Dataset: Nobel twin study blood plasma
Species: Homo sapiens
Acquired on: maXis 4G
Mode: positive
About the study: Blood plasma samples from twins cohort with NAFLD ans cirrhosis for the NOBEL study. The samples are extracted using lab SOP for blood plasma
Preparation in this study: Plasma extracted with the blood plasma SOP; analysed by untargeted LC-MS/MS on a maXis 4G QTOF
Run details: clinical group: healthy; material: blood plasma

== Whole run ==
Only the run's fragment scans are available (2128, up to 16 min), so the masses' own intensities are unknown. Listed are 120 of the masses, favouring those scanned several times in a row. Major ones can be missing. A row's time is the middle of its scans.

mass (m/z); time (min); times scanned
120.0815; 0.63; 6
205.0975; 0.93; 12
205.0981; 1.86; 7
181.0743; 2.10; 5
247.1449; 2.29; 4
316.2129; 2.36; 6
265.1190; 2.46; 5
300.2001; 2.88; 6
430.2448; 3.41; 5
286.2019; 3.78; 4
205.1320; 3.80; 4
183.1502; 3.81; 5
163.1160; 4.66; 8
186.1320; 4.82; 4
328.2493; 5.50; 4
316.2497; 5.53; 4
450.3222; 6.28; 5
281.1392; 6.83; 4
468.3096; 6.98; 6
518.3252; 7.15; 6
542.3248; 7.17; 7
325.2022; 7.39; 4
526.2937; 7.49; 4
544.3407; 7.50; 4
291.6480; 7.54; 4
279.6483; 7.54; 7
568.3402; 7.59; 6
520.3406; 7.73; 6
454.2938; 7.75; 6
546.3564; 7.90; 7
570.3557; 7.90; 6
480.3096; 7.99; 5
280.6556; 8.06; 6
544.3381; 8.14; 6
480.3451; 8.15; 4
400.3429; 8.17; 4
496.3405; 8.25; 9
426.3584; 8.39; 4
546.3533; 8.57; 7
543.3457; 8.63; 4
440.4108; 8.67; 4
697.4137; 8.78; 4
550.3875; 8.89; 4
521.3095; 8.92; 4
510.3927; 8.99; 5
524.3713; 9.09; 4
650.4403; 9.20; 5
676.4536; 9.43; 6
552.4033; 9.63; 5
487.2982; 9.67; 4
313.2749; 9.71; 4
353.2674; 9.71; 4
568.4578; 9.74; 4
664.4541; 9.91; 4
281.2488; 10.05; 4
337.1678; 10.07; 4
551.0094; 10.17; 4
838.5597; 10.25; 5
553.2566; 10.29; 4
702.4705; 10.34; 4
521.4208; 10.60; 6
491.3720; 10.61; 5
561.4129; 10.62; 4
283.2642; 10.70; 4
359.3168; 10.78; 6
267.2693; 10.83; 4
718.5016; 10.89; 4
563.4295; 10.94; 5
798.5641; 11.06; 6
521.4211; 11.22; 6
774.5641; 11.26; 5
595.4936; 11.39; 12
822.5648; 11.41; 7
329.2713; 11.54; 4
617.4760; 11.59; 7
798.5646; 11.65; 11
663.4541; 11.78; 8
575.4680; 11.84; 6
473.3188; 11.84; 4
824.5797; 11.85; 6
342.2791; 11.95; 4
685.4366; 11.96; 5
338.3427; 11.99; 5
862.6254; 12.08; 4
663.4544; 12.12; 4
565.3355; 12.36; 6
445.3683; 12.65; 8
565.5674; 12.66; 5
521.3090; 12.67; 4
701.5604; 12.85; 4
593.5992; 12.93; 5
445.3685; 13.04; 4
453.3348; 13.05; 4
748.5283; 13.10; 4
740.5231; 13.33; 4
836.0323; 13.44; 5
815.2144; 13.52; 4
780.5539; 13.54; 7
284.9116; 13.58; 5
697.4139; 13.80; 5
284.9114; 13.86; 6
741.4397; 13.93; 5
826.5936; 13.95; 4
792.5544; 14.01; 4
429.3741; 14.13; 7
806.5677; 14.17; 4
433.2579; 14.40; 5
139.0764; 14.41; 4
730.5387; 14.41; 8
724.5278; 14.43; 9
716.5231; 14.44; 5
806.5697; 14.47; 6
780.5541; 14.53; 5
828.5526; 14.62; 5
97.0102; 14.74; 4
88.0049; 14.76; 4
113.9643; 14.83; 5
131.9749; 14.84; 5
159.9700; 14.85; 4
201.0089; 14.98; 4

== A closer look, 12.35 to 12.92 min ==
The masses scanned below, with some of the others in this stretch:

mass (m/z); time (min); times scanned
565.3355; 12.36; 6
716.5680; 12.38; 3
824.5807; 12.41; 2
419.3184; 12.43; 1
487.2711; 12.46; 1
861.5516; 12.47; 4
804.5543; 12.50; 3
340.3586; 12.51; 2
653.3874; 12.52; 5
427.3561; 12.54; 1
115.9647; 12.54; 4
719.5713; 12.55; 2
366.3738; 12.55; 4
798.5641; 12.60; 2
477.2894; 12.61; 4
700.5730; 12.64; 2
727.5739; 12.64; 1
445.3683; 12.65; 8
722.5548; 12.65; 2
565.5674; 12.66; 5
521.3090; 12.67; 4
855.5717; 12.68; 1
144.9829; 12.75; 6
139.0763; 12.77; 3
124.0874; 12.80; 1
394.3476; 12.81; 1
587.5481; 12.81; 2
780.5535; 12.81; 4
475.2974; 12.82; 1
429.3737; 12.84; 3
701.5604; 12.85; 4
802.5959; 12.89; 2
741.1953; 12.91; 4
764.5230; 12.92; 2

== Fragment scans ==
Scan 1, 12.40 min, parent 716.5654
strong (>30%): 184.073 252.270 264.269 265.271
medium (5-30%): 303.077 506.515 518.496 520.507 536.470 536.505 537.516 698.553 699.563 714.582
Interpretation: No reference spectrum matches. Formula: undetermined. Losses from the precursor: C6H12O6 to 536.505.

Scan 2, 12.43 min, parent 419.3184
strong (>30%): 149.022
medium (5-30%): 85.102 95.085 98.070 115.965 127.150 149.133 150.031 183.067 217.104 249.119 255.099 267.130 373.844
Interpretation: Ion formula C26H43O4+; adduct and structure open. This scan alone may not settle the call.

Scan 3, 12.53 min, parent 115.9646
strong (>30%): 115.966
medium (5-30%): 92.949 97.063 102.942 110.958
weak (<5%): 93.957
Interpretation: Likely inorganic or metal-containing ion.

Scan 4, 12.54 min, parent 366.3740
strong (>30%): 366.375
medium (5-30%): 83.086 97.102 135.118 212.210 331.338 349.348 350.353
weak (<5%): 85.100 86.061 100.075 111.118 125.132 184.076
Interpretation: Likely the lipid FA 24:1 amide (C24H47NO, [M+H]+).
Annotated peaks:
  366.375 = precursor
  349.348 = C24H45O+ (NH3 lost)
  331.338 = C24H43+ (H2O + NH3 lost)
  135.118 = C10H15+
  125.132 = C9H17+
  111.118 = C8H15+
  97.102 = C7H13+
  86.061 = C4H8NO+
  83.086 = C6H11+

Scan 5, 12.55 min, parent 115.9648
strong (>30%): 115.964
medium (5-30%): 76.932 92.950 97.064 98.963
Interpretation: Likely inorganic or metal-containing ion.

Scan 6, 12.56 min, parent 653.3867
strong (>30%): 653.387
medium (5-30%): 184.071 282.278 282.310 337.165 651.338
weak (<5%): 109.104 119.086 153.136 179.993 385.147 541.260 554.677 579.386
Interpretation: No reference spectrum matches. Formula: undetermined. Losses from the precursor: C2H2O3 to 579.386. By mass alone: 119.086 C9H11+.

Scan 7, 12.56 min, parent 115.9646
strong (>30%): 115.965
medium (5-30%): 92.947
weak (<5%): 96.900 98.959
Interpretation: Likely inorganic or metal-containing ion. This scan alone may not settle the call.

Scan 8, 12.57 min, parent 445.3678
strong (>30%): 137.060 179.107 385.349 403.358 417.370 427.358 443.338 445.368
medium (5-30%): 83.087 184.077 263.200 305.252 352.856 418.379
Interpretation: Best ion formula, uncertain: C29H49O3+.

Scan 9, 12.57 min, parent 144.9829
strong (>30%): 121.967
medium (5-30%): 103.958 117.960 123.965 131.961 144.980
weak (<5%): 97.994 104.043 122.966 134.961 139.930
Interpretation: Likely inorganic or metal-containing ion.

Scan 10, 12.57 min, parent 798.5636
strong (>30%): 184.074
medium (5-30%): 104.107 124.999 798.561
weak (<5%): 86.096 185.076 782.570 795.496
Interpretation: Lipid PC 36:4;O (C44H80NO9P, [M+H]+); chains and positions are not fixed.
Annotated peaks:
  798.561 = precursor
  184.074 = C5H15NO4P+
  104.107 = C5H14NO+

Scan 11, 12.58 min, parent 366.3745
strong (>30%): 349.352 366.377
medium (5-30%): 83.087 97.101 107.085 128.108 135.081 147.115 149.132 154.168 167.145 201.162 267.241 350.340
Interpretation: Ion formula C24H48NO+; adduct and structure open. This scan alone may not settle the call.

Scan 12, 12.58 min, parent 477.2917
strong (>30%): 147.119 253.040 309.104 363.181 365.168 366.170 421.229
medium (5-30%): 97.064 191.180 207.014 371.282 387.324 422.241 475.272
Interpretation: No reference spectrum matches. Formula: undetermined. Losses from the precursor: C4H8 to 421.229.

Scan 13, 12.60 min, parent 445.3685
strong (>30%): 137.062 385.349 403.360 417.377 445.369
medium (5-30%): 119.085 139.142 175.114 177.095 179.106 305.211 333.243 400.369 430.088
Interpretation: Best ion formula, uncertain: C29H49O3+.

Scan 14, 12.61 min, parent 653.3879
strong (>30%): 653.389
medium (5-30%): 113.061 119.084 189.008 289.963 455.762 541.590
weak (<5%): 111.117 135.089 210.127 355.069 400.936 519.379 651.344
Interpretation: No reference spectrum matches. Formula: undetermined. By mass alone: 113.061 C6H9O2+, 111.117 C8H15+.

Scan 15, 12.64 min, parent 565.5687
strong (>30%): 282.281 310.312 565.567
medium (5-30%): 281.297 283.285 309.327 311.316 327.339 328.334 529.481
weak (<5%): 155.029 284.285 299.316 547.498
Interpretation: [M+H]+ of C36H72N2O2; probably N-[2-(hexadecanoylamino)ethyl]octadecanamide, CCCCCCCCCCCCCCCCCC(=O)NCCNC(=O)CCCCCCCCCCCCCCC or a near isomer.
Annotated peaks:
  565.567 = precursor
  327.339 = C20H43N2O+
  310.312 = C20H40NO+
  309.327 = C20H41N2+
  282.281 = C18H36NO+
  281.297 = C18H37N2+

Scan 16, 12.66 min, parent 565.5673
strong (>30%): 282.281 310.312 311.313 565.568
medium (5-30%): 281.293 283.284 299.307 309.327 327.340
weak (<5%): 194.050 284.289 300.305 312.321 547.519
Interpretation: Best ion formula, uncertain: C36H73N2O2+. This scan alone may not settle the call.
Structure candidates for C36H72N2O2 [M+H]+, most likely first:
  N-[2-(hexadecanoylamino)ethyl]octadecanamide, CCCCCCCCCCCCCCCCCC(=O)NCCNC(=O)CCCCCCCCCCCCCCC: 0.20
  N-[4-(hexadecanoylamino)butyl]hexadecanamide, CCCCCCCCCCCCCCCC(=O)NCCCCNC(=O)CCCCCCCCCCCCCCC: 0.08
  other: 0.72
Annotated peaks:
  565.568 = precursor
  327.340 = C20H43N2O+
  310.312 = C20H40NO+
  309.327 = C20H41N2+
  299.307 = C18H39N2O+
  282.281 = C18H36NO+

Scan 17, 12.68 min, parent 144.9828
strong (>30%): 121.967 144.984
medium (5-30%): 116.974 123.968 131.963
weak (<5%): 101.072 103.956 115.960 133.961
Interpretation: Likely inorganic or metal-containing ion.

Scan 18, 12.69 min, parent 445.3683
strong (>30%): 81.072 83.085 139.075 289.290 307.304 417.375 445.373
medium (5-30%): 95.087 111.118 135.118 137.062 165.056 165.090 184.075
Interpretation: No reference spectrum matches. Formula: undetermined. Losses from the precursor: CO to 417.375. By mass alone: 135.118 C10H15+, 111.118 C8H15+.

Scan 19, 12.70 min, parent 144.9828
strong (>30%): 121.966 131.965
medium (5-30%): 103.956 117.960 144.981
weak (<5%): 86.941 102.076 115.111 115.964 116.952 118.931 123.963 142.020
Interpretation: Likely inorganic or metal-containing ion.

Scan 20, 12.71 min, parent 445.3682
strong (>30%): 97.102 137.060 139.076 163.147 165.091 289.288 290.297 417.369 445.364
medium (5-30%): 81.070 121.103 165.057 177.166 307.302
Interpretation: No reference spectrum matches. Formula: undetermined. By mass alone: 97.102 C7H13+, 81.070 C6H9+.

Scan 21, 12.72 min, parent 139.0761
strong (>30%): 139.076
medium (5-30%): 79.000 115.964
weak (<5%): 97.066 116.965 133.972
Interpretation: Best ion formula, uncertain: C8H11O2+. This scan alone may not settle the call.

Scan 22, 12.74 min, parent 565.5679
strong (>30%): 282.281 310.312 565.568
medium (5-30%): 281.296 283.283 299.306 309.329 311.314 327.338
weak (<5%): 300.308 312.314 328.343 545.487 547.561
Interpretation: [M+H]+ of C36H72N2O2; probably N-[2-(hexadecanoylamino)ethyl]octadecanamide, CCCCCCCCCCCCCCCCCC(=O)NCCNC(=O)CCCCCCCCCCCCCCC or a near isomer. Likely class: Fatty Acyls.
Annotated peaks:
  565.568 = precursor
  327.338 = C20H43N2O+
  310.312 = C20H40NO+
  309.329 = C20H41N2+
  299.306 = C18H39N2O+
  282.281 = C18H36NO+
  281.296 = C18H37N2+

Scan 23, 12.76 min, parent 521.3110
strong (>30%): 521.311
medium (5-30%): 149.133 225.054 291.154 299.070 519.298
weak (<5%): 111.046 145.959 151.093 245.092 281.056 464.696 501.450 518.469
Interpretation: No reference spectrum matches. Formula: undetermined. By mass alone: 149.133 C11H17+.

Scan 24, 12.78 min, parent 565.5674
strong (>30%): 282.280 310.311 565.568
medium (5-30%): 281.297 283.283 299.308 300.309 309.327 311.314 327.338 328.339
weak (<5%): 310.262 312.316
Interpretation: [M+H]+ of C36H72N2O2; probably N-[2-(hexadecanoylamino)ethyl]octadecanamide, CCCCCCCCCCCCCCCCCC(=O)NCCNC(=O)CCCCCCCCCCCCCCC or a near isomer. Likely class: Fatty Acyls.
Annotated peaks:
  565.568 = precursor
  327.338 = C20H43N2O+
  310.311 = C20H40NO+
  309.327 = C20H41N2+
  299.308 = C18H39N2O+
  282.280 = C18H36NO+
  281.297 = C18H37N2+

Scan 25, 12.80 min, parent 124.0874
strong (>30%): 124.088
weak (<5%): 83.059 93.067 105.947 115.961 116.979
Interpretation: Best ion formula, uncertain: C6H10N3+. This scan alone may not settle the call.

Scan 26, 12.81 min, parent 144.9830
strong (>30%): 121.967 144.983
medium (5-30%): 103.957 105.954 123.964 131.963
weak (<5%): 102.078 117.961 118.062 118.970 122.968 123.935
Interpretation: Likely inorganic or metal-containing ion.

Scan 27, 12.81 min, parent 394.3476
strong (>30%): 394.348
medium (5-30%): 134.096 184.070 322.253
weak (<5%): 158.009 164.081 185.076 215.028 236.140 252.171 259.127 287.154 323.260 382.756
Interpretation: Tentatively DODPA, CC(C)(C)CC(C)(C)c1ccc(Nc2ccc(C(C)(C)CC(C)(C)C)cc2)cc1 or a related isomer (C28H43N, [M+H]+).

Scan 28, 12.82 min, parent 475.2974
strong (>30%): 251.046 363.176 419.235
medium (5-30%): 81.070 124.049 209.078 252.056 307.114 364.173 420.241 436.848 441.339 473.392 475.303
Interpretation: Best ion formula, uncertain: C28H44O4P+.

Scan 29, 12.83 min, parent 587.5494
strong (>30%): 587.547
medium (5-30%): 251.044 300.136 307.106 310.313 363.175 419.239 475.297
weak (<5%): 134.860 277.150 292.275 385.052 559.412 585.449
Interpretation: Ion formula C36H72N2NaO2+; adduct and structure open. This ion alone may not settle the call.

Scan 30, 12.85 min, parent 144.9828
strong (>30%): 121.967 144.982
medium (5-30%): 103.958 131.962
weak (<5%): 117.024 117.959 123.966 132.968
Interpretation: Likely inorganic or metal-containing ion.

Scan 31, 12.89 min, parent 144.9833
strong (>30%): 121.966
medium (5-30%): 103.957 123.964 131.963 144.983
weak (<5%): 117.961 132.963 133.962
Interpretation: Best ion formula, uncertain: C5H2N2NaS+. The call may need more than this one scan. Some main peaks are unassigned, so the spectrum may be mixed.

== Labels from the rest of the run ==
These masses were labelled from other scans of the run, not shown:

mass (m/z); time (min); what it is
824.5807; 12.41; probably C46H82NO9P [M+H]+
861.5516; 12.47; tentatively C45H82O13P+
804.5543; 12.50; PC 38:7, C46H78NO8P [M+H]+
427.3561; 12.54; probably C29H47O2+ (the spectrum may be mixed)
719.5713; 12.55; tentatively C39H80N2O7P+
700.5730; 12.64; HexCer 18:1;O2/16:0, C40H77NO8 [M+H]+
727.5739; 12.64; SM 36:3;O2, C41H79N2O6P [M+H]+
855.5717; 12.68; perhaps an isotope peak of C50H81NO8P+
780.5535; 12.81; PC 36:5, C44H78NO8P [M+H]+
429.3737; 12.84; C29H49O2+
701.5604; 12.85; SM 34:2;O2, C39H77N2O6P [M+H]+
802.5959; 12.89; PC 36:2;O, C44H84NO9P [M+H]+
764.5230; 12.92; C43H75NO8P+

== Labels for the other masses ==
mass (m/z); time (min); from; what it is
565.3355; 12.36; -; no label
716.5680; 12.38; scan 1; no label
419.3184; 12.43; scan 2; probably C26H43O4+
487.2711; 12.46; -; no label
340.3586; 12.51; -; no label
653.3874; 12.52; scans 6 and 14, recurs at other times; no label (perhaps background, or a peak's tail)
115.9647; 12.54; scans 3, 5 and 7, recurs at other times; probably an inorganic or metal-containing ion (perhaps background, or a peak's tail)
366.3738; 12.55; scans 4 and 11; likely FA 24:1 amide, C24H47NO [M+H]+, usually a lab contaminant
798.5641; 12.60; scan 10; PC 36:4;O, C44H80NO9P [M+H]+
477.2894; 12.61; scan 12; no label
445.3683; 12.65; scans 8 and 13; tentatively C29H49O3+
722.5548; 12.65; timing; probably [M+Na]+ of the molecule that gives 700.5730 (HexCer 18:1;O2/16:0)
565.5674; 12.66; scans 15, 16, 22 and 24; likely N-[2-(hexadecanoylamino)ethyl]octadecanamide or an isomer, C36H72N2O2 [M+H]+, usually a lab contaminant
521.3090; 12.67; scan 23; no label
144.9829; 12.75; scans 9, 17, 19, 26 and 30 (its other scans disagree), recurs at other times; probably an inorganic or metal-containing ion (perhaps background, or a peak's tail)
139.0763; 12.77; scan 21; tentatively C8H11O2+
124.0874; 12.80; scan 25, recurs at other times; tentatively C6H10N3+ (perhaps background, or a peak's tail)
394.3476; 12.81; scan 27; tentatively DODPA or an isomer, C28H43N [M+H]+, usually a lab contaminant
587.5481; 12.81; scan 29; probably C36H72N2NaO2+
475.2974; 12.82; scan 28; tentatively C28H44O4P+
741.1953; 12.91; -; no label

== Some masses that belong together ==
- At 12.64 min, 2 masses probably come from one molecule, HexCer 18:1;O2/16:0 (C40H77NO8): 700.5730 [M+H]+ and 722.5548 [M+Na]+.